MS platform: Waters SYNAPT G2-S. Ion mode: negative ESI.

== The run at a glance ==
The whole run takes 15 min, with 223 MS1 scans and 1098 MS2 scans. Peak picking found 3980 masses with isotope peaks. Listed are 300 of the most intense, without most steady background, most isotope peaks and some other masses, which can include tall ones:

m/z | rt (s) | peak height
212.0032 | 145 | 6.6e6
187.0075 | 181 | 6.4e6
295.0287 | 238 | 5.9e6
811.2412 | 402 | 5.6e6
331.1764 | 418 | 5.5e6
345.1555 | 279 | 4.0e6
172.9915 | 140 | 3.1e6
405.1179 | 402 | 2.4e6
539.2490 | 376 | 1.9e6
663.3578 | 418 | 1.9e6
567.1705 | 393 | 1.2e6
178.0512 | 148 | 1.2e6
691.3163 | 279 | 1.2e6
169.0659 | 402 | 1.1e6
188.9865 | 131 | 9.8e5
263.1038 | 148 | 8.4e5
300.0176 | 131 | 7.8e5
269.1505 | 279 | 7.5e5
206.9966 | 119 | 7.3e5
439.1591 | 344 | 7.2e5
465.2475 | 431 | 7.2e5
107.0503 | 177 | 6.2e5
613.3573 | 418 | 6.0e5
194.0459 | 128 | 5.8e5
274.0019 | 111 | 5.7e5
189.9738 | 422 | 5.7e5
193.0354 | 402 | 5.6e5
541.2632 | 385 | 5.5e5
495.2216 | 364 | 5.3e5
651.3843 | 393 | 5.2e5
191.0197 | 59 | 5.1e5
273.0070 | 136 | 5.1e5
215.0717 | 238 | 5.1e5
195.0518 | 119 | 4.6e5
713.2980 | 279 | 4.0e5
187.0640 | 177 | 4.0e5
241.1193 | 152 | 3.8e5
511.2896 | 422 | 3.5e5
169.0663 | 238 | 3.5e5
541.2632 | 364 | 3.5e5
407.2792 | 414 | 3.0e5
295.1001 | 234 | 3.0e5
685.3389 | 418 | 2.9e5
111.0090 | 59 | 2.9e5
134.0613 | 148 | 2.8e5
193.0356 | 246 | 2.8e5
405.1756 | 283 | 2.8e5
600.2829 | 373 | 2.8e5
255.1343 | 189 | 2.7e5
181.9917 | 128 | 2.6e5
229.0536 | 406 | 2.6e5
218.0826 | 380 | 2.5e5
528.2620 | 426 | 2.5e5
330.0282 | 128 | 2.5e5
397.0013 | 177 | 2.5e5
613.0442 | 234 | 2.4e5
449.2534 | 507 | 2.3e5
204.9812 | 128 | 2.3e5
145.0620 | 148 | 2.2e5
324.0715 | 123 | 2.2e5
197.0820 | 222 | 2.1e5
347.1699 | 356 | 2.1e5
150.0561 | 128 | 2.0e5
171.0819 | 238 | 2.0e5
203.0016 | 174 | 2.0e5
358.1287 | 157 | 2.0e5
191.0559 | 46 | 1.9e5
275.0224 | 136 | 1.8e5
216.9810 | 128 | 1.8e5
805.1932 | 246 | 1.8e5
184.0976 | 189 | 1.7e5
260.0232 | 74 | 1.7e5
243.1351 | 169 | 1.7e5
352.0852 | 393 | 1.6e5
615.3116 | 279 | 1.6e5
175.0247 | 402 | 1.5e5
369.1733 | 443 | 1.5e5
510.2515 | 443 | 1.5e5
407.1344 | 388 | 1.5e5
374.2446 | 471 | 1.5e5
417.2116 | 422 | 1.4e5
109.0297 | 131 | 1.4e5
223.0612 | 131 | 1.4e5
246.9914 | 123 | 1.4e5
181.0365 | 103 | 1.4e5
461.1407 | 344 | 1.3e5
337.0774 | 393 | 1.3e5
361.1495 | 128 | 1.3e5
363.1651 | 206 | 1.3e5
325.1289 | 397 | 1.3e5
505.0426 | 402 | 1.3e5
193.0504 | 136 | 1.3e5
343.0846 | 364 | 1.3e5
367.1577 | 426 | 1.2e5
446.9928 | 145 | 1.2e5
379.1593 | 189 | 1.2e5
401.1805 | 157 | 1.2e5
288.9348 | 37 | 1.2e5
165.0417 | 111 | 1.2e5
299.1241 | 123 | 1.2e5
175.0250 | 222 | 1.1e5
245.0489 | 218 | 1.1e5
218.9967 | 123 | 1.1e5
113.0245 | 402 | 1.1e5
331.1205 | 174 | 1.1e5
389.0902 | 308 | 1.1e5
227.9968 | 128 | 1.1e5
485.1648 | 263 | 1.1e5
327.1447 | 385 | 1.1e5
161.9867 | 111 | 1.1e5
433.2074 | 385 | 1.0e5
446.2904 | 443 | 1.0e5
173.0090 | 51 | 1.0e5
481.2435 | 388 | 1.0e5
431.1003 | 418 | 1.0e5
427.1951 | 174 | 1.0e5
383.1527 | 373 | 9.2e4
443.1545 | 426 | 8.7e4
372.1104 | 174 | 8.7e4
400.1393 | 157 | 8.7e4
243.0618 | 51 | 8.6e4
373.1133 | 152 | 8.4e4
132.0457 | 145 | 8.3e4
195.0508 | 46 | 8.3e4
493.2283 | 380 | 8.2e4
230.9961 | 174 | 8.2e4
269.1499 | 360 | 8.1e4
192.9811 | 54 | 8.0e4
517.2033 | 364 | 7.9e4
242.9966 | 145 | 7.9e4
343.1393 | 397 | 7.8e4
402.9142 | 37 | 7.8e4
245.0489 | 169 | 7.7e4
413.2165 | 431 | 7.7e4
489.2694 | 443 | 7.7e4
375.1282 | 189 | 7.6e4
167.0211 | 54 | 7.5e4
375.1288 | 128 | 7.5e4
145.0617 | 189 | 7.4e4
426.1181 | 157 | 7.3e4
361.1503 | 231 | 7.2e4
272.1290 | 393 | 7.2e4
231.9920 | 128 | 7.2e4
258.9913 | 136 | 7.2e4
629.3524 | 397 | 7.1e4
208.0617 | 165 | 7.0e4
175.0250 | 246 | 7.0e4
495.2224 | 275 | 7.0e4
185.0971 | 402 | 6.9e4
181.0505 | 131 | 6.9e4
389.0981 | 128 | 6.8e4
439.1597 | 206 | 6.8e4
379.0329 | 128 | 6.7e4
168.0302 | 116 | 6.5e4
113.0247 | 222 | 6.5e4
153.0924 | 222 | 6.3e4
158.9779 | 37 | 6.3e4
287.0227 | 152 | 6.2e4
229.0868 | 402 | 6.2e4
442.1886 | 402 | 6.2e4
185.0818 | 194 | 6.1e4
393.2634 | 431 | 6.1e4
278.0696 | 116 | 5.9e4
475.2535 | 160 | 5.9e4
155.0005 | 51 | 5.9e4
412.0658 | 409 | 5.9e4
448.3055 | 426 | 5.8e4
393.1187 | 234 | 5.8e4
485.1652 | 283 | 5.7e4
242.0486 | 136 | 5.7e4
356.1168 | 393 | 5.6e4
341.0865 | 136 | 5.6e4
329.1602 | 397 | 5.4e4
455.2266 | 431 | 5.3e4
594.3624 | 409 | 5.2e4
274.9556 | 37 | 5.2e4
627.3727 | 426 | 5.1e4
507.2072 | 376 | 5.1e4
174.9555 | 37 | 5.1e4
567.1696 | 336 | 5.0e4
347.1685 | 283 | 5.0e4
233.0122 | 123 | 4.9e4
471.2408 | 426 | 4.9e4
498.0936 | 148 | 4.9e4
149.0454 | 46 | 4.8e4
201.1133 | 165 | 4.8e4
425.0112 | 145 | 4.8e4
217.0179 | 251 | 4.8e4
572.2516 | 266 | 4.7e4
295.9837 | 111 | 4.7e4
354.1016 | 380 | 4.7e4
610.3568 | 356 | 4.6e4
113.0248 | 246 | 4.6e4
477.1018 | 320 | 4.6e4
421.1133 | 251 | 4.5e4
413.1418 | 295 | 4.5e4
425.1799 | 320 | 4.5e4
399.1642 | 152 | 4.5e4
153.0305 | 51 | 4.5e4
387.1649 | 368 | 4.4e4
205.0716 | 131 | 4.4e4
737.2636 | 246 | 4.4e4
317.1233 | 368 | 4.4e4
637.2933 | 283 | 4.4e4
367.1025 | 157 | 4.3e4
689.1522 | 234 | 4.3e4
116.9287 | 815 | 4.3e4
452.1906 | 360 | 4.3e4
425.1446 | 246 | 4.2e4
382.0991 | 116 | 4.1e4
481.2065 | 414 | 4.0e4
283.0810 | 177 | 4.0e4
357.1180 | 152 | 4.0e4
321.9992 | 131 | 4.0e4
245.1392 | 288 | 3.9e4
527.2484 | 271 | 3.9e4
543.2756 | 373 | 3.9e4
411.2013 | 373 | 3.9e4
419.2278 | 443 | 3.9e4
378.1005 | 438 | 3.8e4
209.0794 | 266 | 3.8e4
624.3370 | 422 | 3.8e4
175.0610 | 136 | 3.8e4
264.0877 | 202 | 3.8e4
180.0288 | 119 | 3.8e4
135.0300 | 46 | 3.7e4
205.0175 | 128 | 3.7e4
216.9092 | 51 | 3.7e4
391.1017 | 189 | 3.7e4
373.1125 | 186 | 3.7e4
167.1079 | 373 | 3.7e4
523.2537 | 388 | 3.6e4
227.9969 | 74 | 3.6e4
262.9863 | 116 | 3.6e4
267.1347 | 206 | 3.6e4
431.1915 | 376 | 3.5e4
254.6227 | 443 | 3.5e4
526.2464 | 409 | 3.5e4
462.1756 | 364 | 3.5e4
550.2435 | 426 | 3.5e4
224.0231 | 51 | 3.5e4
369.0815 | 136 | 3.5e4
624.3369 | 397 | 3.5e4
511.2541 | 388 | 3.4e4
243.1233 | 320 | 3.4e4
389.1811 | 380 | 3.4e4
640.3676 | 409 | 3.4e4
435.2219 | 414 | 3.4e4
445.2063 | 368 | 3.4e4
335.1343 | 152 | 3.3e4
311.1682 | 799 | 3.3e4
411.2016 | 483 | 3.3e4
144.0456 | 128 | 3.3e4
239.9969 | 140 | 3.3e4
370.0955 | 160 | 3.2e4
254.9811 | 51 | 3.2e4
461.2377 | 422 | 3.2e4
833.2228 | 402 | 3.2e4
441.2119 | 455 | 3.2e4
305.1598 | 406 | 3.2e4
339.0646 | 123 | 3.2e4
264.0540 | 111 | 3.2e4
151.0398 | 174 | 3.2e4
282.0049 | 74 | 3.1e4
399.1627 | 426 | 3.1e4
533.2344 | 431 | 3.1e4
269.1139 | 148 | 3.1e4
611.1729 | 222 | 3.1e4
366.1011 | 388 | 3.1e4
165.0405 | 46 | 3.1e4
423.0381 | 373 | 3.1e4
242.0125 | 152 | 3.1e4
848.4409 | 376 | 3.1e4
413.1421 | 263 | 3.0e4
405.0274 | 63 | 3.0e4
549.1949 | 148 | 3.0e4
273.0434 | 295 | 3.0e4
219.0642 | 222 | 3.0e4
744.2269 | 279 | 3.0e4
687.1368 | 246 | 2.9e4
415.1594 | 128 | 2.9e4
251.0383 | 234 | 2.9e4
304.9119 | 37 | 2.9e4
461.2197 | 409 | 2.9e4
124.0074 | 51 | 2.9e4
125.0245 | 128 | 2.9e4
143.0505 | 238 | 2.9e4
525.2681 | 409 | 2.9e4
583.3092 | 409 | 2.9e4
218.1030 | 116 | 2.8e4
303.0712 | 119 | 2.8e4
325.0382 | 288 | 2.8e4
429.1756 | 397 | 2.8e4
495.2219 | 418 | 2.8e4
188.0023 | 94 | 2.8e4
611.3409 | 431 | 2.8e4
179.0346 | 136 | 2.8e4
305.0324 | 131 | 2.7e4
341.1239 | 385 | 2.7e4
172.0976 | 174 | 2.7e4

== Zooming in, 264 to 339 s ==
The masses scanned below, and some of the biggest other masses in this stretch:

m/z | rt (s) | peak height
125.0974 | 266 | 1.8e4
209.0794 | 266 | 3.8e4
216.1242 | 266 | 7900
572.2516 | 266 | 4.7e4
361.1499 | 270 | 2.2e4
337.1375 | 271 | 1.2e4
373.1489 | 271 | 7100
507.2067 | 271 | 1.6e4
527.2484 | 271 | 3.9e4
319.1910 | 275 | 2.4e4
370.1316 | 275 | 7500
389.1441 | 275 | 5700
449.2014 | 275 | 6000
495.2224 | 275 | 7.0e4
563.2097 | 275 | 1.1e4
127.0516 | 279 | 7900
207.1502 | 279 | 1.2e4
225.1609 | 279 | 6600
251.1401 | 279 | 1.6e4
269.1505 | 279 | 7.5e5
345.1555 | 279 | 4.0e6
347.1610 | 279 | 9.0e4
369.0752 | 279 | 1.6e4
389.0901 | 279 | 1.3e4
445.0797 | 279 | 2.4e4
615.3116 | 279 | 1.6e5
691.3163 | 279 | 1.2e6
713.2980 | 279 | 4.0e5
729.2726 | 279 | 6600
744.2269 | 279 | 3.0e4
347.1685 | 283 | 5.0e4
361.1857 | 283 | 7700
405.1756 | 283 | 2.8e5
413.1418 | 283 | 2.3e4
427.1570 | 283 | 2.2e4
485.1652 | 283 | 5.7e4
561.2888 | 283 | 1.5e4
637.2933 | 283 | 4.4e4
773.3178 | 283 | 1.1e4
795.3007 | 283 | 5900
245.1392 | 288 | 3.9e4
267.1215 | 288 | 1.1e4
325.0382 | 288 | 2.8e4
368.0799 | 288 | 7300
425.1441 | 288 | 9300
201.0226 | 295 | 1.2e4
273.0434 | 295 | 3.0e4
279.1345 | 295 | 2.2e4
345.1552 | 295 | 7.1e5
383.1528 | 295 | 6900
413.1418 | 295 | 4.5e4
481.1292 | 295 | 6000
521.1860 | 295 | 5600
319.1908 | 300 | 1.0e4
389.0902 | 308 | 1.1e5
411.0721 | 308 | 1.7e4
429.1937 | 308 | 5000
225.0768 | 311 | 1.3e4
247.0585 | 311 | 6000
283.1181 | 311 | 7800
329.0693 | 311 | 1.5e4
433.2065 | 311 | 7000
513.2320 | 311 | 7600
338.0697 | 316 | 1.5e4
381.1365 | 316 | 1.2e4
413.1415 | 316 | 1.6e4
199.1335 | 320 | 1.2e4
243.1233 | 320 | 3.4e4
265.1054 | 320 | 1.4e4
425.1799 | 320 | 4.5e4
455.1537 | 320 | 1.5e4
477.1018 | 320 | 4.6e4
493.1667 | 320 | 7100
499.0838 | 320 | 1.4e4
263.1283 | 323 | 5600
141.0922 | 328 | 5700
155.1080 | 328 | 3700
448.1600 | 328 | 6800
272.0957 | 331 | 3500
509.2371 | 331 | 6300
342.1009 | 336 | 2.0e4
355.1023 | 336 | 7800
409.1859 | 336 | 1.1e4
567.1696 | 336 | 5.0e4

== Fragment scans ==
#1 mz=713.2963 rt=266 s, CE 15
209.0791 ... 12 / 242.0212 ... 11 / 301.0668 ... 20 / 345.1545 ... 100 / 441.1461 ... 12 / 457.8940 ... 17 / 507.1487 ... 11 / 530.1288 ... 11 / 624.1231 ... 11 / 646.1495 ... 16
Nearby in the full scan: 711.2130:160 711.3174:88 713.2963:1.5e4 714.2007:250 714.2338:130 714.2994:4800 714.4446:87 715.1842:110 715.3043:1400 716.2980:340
Tentative formulas, best first: C29H49N2O18-, score 0.09. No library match.

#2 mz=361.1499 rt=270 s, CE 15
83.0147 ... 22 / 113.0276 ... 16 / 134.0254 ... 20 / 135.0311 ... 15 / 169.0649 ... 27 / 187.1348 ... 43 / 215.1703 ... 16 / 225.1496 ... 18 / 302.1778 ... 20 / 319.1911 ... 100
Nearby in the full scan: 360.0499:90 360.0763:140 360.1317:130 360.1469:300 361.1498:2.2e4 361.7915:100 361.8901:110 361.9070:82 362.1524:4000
No formula scored well. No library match.

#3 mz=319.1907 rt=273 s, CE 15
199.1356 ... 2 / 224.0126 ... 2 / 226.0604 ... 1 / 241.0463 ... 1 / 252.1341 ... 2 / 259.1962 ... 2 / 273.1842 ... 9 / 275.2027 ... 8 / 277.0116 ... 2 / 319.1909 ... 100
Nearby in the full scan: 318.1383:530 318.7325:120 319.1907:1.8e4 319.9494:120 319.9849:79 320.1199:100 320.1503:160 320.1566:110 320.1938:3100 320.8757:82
Precursor loses CO2 to 275.2027, CH2O2 to 273.1842. Fragments: 275.2027 C18H27O2-, 273.1842 C18H25O2-, 199.1356 C11H19O3-. Tentative composition C19H27O4-.

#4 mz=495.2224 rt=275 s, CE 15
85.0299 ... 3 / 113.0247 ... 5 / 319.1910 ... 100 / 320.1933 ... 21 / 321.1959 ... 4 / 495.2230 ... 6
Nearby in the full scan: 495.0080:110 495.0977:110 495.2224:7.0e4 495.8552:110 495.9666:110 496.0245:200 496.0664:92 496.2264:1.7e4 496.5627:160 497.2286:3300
Precursor loses C6H8O6 to 319.1910. Assigned product ions: 319.1910 C19H27O4-, 113.0247 C5H5O3-. Likely formula C25H36O10 ([M-H]-, ion C25H35O10-). Confidence 0.88.

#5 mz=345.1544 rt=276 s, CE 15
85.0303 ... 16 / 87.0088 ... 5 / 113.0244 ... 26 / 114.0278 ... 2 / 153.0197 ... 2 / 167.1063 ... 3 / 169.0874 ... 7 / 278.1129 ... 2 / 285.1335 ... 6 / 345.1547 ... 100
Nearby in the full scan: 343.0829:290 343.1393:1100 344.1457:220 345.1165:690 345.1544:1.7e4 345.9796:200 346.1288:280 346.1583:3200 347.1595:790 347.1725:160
Precursor loses C2H4O2 to 285.1335. Peaks explained: 113.0244 C5H5O3-, 85.0303 C4H5O2-. Tentative composition C16H25O8-. Confidence 0.79.

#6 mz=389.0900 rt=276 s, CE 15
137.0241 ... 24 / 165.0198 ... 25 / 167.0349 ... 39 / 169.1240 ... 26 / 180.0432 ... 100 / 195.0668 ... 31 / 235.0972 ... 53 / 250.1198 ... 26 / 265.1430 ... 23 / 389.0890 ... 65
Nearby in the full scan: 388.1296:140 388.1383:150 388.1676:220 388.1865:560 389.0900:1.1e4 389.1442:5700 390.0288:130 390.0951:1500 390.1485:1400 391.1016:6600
Fragments: 195.0668 C10H11O4-, 167.0349 C8H7O4-, 165.0198 C8H5O4-, 137.0241 C7H5O3-. Tentative composition C19H17O9-. Confidence 0.61.

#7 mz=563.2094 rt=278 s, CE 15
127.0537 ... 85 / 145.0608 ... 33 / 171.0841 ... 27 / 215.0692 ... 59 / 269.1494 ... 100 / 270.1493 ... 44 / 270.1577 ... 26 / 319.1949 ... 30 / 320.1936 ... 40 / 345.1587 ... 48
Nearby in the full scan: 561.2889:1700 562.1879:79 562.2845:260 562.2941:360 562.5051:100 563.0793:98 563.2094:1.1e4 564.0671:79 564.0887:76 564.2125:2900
Elutes with scan 4, and together they fit one molecule, C25H36O10, as [M-H]- there and [M-H+HCOONa]- here. The ion is then C26H36NaO12-.

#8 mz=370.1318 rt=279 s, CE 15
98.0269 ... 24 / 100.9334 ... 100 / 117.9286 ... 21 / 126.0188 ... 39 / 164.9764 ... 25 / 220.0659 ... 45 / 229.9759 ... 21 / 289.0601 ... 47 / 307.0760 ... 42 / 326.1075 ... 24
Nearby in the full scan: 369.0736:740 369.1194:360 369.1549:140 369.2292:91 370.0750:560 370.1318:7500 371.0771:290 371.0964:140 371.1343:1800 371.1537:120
No formula scored well. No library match.

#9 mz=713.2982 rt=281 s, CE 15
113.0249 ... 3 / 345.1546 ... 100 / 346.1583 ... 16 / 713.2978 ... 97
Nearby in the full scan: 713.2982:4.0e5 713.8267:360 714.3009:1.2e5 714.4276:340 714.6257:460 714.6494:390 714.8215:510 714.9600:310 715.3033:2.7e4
Comes out with scan 5, and the two masses fit one molecule, C16H26O8, as [M-H]- there and [2M+Na-2H]- here. Without that clue: Tentative formulas, best first: C29H49N2O18-, score 0.48. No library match.

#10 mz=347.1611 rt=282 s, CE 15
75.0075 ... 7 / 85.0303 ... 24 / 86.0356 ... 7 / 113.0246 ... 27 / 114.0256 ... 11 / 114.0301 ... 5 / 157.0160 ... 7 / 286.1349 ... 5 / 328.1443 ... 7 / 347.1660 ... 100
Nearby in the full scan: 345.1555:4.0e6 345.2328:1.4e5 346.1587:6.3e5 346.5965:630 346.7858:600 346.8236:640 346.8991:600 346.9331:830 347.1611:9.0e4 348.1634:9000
Likely formula C16H26O8 ([M-H]-, ion C16H25O8-). What was isolated is the M+2 isotope of that ion. Confidence 0.73.

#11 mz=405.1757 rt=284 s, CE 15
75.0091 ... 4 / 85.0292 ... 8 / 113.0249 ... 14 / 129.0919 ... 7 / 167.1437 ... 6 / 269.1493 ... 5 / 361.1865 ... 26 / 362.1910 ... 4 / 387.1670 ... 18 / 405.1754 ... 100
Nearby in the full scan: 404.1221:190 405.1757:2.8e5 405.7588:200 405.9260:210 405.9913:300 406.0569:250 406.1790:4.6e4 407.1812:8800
Elutes with scan 5, and together they fit one molecule, C16H26O8, as [M-H]- there and [M+CH3COO]- here. So this ion is probably C18H29O10-.

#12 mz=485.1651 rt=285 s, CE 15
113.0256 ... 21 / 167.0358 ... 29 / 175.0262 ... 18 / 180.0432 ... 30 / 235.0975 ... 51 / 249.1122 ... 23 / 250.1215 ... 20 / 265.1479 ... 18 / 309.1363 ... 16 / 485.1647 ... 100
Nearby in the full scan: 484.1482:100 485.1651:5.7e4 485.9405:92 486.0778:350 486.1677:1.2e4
Precursor loses C6H8O6 to 309.1363. Assigned ions: 235.0975 C13H15O4-, 167.0358 C8H7O4-. Likely formula C22H30O12 ([M-H]-, ion C22H29O12-). Confidence 0.76.

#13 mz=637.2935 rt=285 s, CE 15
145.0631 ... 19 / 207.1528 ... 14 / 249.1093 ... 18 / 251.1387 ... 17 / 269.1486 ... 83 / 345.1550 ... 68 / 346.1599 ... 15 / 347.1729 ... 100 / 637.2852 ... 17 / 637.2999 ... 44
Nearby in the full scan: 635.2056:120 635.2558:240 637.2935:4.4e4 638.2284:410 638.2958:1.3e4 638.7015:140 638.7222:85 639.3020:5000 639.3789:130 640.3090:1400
Likely formula C29H48N2O12 ([M+Na-2H]-, ion C29H46N2NaO12-). This ion alone may not settle the call. Confidence 0.76.

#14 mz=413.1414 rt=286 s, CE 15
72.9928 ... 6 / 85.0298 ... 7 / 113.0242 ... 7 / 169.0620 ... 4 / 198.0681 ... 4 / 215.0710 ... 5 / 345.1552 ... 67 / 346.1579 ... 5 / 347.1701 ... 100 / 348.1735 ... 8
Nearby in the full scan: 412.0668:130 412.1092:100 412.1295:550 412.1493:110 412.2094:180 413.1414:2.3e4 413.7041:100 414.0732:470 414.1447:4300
Elutes with scan 5, and the two masses fit one molecule, C16H26O8, as [M-H]- there and [M-H+HCOONa]- here. Going by this scan only: No formula scored well. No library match.

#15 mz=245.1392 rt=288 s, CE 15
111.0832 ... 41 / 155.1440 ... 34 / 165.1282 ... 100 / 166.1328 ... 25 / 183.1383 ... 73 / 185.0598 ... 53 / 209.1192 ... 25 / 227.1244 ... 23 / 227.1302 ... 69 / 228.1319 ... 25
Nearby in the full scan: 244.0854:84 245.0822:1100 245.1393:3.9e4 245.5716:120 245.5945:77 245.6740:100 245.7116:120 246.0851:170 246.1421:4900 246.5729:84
Precursor loses H2O to 227.1302, 2 H2O to 209.1192. Fragments: 227.1302 C12H19O4-, 183.1383 C11H19O2-, 165.1282 C11H17O-, 155.1440 C10H19O-. Composition C12H21O5-; not identified further.

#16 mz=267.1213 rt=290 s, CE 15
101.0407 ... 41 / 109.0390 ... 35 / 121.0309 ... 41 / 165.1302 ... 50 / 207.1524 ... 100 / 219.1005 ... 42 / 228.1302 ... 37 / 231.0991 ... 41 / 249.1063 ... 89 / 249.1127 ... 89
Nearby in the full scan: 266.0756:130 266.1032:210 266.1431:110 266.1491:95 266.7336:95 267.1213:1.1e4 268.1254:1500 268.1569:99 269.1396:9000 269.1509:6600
Precursor loses H2O to 249.1127, 2 H2O to 231.0991. Composition C12H20NaO5-; not identified further. This ion alone may not settle the call. Much of the strong signal is not assigned to this ion.

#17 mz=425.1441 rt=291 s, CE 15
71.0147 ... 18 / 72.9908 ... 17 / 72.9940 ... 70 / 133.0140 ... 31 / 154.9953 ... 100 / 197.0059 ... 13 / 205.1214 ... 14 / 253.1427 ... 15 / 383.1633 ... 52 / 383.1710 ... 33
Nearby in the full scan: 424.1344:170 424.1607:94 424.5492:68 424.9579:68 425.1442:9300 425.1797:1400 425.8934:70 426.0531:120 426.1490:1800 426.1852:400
Tentative composition C20H25O10-. This ion alone may not settle the call. Much of the strong signal is not assigned to this ion.

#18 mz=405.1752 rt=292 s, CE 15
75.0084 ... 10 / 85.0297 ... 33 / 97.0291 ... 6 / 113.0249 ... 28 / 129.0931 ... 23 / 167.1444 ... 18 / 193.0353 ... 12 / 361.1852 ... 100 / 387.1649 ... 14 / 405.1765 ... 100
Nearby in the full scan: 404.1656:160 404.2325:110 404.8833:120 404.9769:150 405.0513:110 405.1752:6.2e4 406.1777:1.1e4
This mass peaks at the same time as that of scan 5, and the two masses fit one molecule, C16H26O8, as [M-H]- there and [M+CH3COO]- here. So this ion is probably C18H29O10-.

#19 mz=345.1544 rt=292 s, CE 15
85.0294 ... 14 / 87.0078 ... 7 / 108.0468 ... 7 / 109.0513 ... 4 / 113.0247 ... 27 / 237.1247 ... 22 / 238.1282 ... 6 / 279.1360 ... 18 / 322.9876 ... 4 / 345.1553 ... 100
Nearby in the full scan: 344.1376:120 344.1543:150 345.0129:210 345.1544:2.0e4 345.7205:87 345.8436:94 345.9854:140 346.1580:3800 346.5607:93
Tentative composition C16H25O8-. This scan alone may not settle the call.

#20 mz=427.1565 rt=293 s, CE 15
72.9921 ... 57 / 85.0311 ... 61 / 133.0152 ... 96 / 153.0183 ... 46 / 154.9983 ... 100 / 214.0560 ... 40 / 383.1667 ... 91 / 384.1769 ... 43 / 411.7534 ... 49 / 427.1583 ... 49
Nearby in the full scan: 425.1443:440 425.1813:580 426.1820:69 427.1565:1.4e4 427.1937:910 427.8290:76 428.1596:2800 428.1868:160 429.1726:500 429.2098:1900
This mass peaks at the same time as that of scan 5, and together they fit one molecule, C16H26O8, as [M-H]- there and [M-H+CH3COONa]- here. The ion is then C18H28NaO10-.

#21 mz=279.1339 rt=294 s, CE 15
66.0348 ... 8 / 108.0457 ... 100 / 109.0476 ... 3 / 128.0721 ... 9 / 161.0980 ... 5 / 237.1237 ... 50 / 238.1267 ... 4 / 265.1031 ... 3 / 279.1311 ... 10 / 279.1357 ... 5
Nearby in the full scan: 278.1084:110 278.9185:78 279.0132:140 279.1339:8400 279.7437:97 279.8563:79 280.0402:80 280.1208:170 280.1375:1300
Precursor loses C2H2O to 237.1237. Tentative formulas, best first: C14H19N2O4-, score 0.70. If right, neutral C14H20N2O4, [M-H]-. Under C14H19N2O4-: assigned ions: 237.1237 C12H17N2O3-, 128.0721 C6H10NO2-, 108.0457 C6H6NO-. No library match.

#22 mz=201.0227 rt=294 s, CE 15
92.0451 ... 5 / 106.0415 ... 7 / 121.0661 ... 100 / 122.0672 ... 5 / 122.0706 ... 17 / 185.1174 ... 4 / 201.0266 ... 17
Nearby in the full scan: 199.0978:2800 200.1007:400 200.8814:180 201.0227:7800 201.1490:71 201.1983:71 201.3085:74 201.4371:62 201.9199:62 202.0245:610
Precursor loses SO3 to 121.0661. Likely formula C8H10O4S ([M-H]-, ion C8H9O4S-). Confidence 0.92. Likely class: Organic sulfuric acids and derivatives. This scan alone may not settle the call.
Candidates for C8H10O4S [M-H]-, with the chance of each:
3-ethylphenyl sulfate, CCc1cccc(OS(=O)(=O)O)c1 (14%)
4-ethylphenyl hydrogen sulfate, CCc1ccc(OS(=O)(=O)O)cc1 (12%)
something else (74%)

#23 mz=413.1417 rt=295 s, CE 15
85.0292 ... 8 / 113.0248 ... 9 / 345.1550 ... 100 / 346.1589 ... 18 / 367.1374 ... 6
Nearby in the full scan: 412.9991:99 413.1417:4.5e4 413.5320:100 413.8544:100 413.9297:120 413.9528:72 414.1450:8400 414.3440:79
Tentative composition C17H26NaO10-. This ion alone may not settle the call. Confidence 0.63.

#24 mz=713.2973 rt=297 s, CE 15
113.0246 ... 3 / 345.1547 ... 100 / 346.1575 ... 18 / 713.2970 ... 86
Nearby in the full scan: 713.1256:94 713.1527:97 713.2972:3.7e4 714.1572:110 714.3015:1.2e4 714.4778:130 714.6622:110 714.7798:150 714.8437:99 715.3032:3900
This mass peaks at the same time as that of scan 5, and together they fit one molecule, C16H26O8, as [M-H]- there and [2M+Na-2H]- here. Going by this scan only: Tentative formulas, best first: C31H54O14PS-, score 0.17. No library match.

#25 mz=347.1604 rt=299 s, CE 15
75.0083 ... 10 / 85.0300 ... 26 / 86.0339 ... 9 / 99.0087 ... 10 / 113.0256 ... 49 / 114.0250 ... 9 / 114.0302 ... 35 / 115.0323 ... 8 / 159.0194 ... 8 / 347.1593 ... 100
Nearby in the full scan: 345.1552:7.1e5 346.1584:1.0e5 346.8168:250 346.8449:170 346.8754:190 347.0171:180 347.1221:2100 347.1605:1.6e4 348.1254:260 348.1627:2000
No formula scored well. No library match.

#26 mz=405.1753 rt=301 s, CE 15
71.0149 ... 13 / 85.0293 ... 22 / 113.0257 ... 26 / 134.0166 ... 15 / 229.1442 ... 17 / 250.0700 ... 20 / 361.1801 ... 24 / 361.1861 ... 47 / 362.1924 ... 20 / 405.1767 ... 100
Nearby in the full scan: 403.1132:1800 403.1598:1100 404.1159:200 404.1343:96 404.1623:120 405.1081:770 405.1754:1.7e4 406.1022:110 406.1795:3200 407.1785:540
This mass peaks at the same time as that of scan 5, and the two masses fit one molecule, C16H26O8, as [M-H]- there and [M+CH3COO]- here. The ion is then C18H29O10-.

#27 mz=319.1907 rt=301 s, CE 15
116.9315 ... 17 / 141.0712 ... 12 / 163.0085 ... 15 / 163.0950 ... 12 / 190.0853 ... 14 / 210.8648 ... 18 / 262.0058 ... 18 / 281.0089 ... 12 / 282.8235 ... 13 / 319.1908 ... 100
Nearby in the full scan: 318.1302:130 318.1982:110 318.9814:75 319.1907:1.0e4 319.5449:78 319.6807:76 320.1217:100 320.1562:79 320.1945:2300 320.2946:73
Composition C19H27O4-; not identified further. This scan alone may not settle the call. Much of the strong signal is not assigned to this ion.

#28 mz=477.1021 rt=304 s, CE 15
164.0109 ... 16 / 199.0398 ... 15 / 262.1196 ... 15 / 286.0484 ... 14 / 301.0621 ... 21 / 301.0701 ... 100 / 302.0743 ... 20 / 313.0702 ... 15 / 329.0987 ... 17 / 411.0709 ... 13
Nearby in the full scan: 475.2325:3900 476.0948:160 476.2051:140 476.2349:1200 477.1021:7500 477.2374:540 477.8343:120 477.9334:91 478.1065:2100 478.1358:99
Precursor loses C6H8O6 to 301.0701. Fragments: 301.0701 C16H13O6-, 199.0398 C12H7O3-. Tentative composition C22H21O12-. Confidence 0.81.
Candidates for C22H22O12 [M-H]-, with the chance of each:
Hesperetin 7-O-glucuronide, COc1ccc(C2CC(=O)c3c(O)cc(OC4OC(C(=O)O)C(O)C(O)C4O)cc3O2)cc1O (11%)
COc1c(OC2OC(C(=O)O)C(O)C(O)C2O)cc(O)c2c1OC(c1ccc(O)cc1)CC2=O (7%)
COc1ccc(C=CC(=O)c2c(O)cc(O)cc2OC2OC(C(=O)O)C(O)C(O)C2O)cc1O (4%)
COc1c(OC2OC(C(=O)O)C(O)C(O)C2O)cc2c(c1O)C(=O)CC(c1ccc(O)cc1)O2 (4%)
COc1c(OC2OC(C(=O)O)C(O)C(O)C2O)cc2c(c1O)C(=O)CC(c1ccccc1O)O2 (3%)
something else (71%)

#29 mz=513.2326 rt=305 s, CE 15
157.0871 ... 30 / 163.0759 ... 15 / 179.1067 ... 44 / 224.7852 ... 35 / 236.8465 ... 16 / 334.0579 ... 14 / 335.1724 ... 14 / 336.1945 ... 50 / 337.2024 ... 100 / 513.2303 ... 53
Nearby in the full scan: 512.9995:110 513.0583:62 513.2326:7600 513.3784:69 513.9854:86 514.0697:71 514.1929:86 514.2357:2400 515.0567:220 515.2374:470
Precursor loses C6H8O6 to 337.2024. No formula scored well. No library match.

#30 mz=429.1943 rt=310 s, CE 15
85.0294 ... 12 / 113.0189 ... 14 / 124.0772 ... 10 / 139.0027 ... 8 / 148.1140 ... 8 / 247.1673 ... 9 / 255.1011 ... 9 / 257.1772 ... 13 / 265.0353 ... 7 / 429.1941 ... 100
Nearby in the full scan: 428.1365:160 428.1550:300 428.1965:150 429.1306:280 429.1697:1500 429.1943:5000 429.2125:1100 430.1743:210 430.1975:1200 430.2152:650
No formula scored well. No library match.

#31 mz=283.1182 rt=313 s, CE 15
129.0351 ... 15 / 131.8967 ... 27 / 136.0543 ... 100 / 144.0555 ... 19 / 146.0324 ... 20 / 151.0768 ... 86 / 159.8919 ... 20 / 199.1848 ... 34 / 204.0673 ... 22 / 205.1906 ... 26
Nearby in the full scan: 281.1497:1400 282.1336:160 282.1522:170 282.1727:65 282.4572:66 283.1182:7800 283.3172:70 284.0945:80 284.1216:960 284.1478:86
Precursor loses C5H8O4 to 151.0768. Assigned ions: 151.0768 C9H11O2-, 129.0351 C9H5O-. Tentative composition C14H19O6-.

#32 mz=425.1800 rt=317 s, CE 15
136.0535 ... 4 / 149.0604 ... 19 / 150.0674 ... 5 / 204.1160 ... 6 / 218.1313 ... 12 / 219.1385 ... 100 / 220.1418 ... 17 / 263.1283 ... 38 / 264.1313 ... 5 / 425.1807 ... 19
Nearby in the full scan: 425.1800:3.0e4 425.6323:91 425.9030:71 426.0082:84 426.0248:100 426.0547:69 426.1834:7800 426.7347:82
Precursor loses C6H10O5 to 263.1283. Assigned product ions: 263.1283 C15H19O4-, 219.1385 C14H19O2-, 149.0604 C9H9O2-. Likely formula C21H30O9 ([M-H]-, ion C21H29O9-). Confidence 0.79.
Candidates for C21H30O9 [M-H]-, with the chance of each:
gamma-CEHC Glc, Cc1c(OC2OC(CO)C(O)C(O)C2O)cc2c(c1C)OC(C)(CCC(=O)O)CC2 (44%)
something else (56%)

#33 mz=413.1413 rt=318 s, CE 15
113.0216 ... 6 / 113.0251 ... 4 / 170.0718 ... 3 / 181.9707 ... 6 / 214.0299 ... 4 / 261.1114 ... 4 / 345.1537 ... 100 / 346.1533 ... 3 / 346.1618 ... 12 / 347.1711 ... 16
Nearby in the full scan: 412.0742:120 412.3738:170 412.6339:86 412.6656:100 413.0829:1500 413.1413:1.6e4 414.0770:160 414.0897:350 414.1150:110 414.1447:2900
Tentative composition C17H26NaO10-. This ion alone may not settle the call. Confidence 0.79.

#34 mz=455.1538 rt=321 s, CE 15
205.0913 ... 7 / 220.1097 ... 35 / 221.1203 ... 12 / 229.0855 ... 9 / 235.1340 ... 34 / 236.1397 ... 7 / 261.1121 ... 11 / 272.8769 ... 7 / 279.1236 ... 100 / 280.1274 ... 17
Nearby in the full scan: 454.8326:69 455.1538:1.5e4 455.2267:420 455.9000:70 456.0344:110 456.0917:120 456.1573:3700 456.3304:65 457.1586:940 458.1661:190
Precursor loses C6H8O6 to 279.1236. Tentative composition C21H27O11-. This scan alone may not settle the call. Confidence 0.73.

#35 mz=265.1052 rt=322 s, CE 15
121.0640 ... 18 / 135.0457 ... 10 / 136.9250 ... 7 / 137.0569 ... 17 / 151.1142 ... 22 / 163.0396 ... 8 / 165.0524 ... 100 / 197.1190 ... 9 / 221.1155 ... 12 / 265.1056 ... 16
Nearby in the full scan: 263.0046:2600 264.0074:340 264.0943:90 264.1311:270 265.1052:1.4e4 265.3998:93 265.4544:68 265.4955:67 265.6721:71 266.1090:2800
Precursor loses CO2 to 221.1155. Likely formula C12H20O5 ([M+Na-2H]-, ion C12H18NaO5-). This ion alone may not settle the call. Confidence 0.90.

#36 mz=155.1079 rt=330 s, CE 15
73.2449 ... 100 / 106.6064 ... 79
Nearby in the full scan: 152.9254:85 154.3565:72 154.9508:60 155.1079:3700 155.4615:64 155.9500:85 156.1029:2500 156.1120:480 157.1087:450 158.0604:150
Composition C9H15O2-; not identified further. May be an in-source fragment. Much of the strong signal is not assigned to this ion.

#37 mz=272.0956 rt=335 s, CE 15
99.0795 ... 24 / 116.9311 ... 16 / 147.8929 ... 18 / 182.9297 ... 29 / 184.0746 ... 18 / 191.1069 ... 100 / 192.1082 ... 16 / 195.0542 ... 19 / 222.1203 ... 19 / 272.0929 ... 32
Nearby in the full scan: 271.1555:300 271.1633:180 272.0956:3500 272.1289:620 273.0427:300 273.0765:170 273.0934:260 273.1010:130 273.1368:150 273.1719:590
Likely formula C12H19NO4S ([M-H]-, ion C12H18NO4S-). This scan alone may not settle the call. Confidence 0.90.

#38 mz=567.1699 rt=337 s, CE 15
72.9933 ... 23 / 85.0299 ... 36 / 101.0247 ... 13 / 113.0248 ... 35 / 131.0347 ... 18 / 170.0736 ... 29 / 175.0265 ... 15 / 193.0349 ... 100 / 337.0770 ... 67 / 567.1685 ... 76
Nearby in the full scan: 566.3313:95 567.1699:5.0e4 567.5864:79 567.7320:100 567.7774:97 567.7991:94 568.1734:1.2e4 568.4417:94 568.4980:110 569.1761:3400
Assigned ions: 337.0770 C12H17O11-, 193.0349 C6H9O7-, 85.0299 C4H5O2-. Likely formula C26H32O14 ([M-H]-, ion C26H31O14-). Confidence 0.82.

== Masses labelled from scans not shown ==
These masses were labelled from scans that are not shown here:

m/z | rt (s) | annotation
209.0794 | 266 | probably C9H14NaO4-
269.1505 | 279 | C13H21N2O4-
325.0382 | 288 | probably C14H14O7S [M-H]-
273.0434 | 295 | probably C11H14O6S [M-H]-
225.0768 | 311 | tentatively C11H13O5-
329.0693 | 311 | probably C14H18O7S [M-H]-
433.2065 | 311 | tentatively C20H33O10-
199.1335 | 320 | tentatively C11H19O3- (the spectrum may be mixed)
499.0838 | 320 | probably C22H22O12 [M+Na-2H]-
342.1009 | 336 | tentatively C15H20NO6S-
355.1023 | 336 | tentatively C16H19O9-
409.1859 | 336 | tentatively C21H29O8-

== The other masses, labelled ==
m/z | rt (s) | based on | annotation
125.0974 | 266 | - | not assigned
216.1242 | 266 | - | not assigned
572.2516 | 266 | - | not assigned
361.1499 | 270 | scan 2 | not assigned
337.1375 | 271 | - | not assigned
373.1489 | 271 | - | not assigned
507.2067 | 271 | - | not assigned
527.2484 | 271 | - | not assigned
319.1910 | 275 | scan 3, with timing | C19H27O4-, probably an in-source fragment of the molecule that gives 495.2224 (C25H36O10)
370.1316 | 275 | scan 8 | not assigned
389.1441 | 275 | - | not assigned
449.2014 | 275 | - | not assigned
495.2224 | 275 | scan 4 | probably C25H36O10 [M-H]-
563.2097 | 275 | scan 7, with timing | probably [M-H+HCOONa]- of the molecule that gives 495.2224 (C25H36O10)
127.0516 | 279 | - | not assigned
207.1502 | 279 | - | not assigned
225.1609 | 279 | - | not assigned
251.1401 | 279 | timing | probably an in-source fragment of the molecule that gives 637.2933 (C29H48N2O12)
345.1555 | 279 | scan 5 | tentatively C16H25O8-, which with 405.1756, 413.1418, 427.1570, 691.3163 and 713.2980 fits [M-H]- of C16H26O8
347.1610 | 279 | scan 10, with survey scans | probably an isotope peak of 345.1555
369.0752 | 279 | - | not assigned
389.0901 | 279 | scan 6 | tentatively C19H17O9-
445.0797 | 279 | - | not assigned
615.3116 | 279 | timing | probably [M-H]- of the molecule that gives 637.2933 (C29H48N2O12)
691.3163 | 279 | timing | probably [2M-H]- of the molecule that gives 345.1555 (tentatively C16H26O8)
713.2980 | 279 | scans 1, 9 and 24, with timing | probably [2M+Na-2H]- of the molecule that gives 345.1555 (tentatively C16H26O8)
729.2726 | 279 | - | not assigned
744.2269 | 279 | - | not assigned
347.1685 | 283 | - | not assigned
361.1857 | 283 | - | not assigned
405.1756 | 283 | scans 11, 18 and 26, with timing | probably [M+CH3COO]- of the molecule that gives 345.1555 (tentatively C16H26O8)
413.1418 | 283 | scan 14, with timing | probably [M-H+HCOONa]- of the molecule that gives 345.1555 (tentatively C16H26O8)
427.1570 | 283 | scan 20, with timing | probably [M-H+CH3COONa]- of the molecule that gives 345.1555 (tentatively C16H26O8)
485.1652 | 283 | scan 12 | probably C22H30O12 [M-H]-
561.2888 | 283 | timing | probably [2M+Na-2H]- of the molecule that gives 269.1505 (C13H22N2O4)
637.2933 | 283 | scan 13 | probably C29H48N2O12 [M+Na-2H]-
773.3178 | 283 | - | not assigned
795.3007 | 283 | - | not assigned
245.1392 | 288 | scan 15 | probably C12H21O5-
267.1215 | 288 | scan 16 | probably C12H20NaO5- (the spectrum may be mixed)
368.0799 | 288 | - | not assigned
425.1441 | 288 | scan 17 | tentatively C20H25O10- (the spectrum may be mixed)
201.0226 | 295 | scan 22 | probably C8H10O4S [M-H]-
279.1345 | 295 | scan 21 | not assigned
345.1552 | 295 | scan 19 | tentatively C16H25O8-
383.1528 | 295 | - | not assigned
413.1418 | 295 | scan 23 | tentatively C17H26NaO10-
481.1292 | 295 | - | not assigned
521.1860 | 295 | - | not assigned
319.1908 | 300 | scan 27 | probably C19H27O4- (the spectrum may be mixed)
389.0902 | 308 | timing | probably [M+CH3COO]- of the molecule that gives 329.0693 (C14H18O7S)
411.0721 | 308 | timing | probably [M-H+CH3COONa]- of the molecule that gives 329.0693 (C14H18O7S)
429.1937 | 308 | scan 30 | not assigned
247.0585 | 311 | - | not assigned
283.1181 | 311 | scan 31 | tentatively C14H19O6-
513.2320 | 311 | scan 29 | not assigned
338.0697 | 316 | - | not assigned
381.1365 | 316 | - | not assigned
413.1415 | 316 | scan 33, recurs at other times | tentatively C17H26NaO10- (perhaps background, or a peak's tail)
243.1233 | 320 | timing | probably [M-H]- of the molecule that gives 265.1054 (C12H20O5)
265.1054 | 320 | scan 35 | probably C12H20O5 [M+Na-2H]-
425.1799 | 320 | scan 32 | probably C21H30O9 [M-H]-
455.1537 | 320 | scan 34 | tentatively C21H27O11-
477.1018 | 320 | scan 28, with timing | probably [M-H]- of the molecule that gives 499.0838 (C22H22O12)
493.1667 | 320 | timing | probably [M-H+HCOONa]- of the molecule that gives 425.1799 (C21H30O9)
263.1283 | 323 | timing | probably an in-source fragment of the molecule that gives 425.1799 (C21H30O9)
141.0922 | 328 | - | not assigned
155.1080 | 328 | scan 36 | probably C9H15O2- (the spectrum may be mixed)
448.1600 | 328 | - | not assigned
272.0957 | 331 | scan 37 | probably C12H19NO4S [M-H]-
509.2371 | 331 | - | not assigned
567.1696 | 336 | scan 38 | probably C26H32O14 [M-H]-

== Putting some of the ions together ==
- At 275 s, 3 masses probably come from one molecule, C25H36O10: 495.2224 [M-H]-, 563.2097 [M-H+HCOONa]- and 319.1910 fragment.
- At 279 s, 6 masses probably come from one molecule, C16H26O8: 345.1555 [M-H]-, 405.1756 [M+CH3COO]-, 413.1418 [M-H+HCOONa]-, 427.1570 [M-H+CH3COONa]-, 691.3163 [2M-H]- and 713.2980 [2M+Na-2H]-.
- At 279 s, 2 masses probably come from one molecule, C13H22N2O4: 269.1505 [M-H]- and 561.2888 [2M+Na-2H]-.
- At 283 s, 3 masses probably come from one molecule, C29H48N2O12: 637.2933 [M+Na-2H]-, 615.3116 [M-H]- and 251.1401 fragment.
- At 311 s, 3 masses probably come from one molecule, C14H18O7S: 329.0693 [M-H]-, 389.0902 [M+CH3COO]- and 411.0721 [M-H+CH3COONa]-.
- At 320 s, 3 masses probably come from one molecule, C21H30O9: 425.1799 [M-H]-, 493.1667 [M-H+HCOONa]- and 263.1283 fragment.
- At 320 s, 2 masses probably come from one molecule, C12H20O5: 265.1054 [M+Na-2H]- and 243.1233 [M-H]-.
- At 320 s, 2 masses probably come from one molecule, C22H22O12: 499.0838 [M+Na-2H]- and 477.1018 [M-H]-.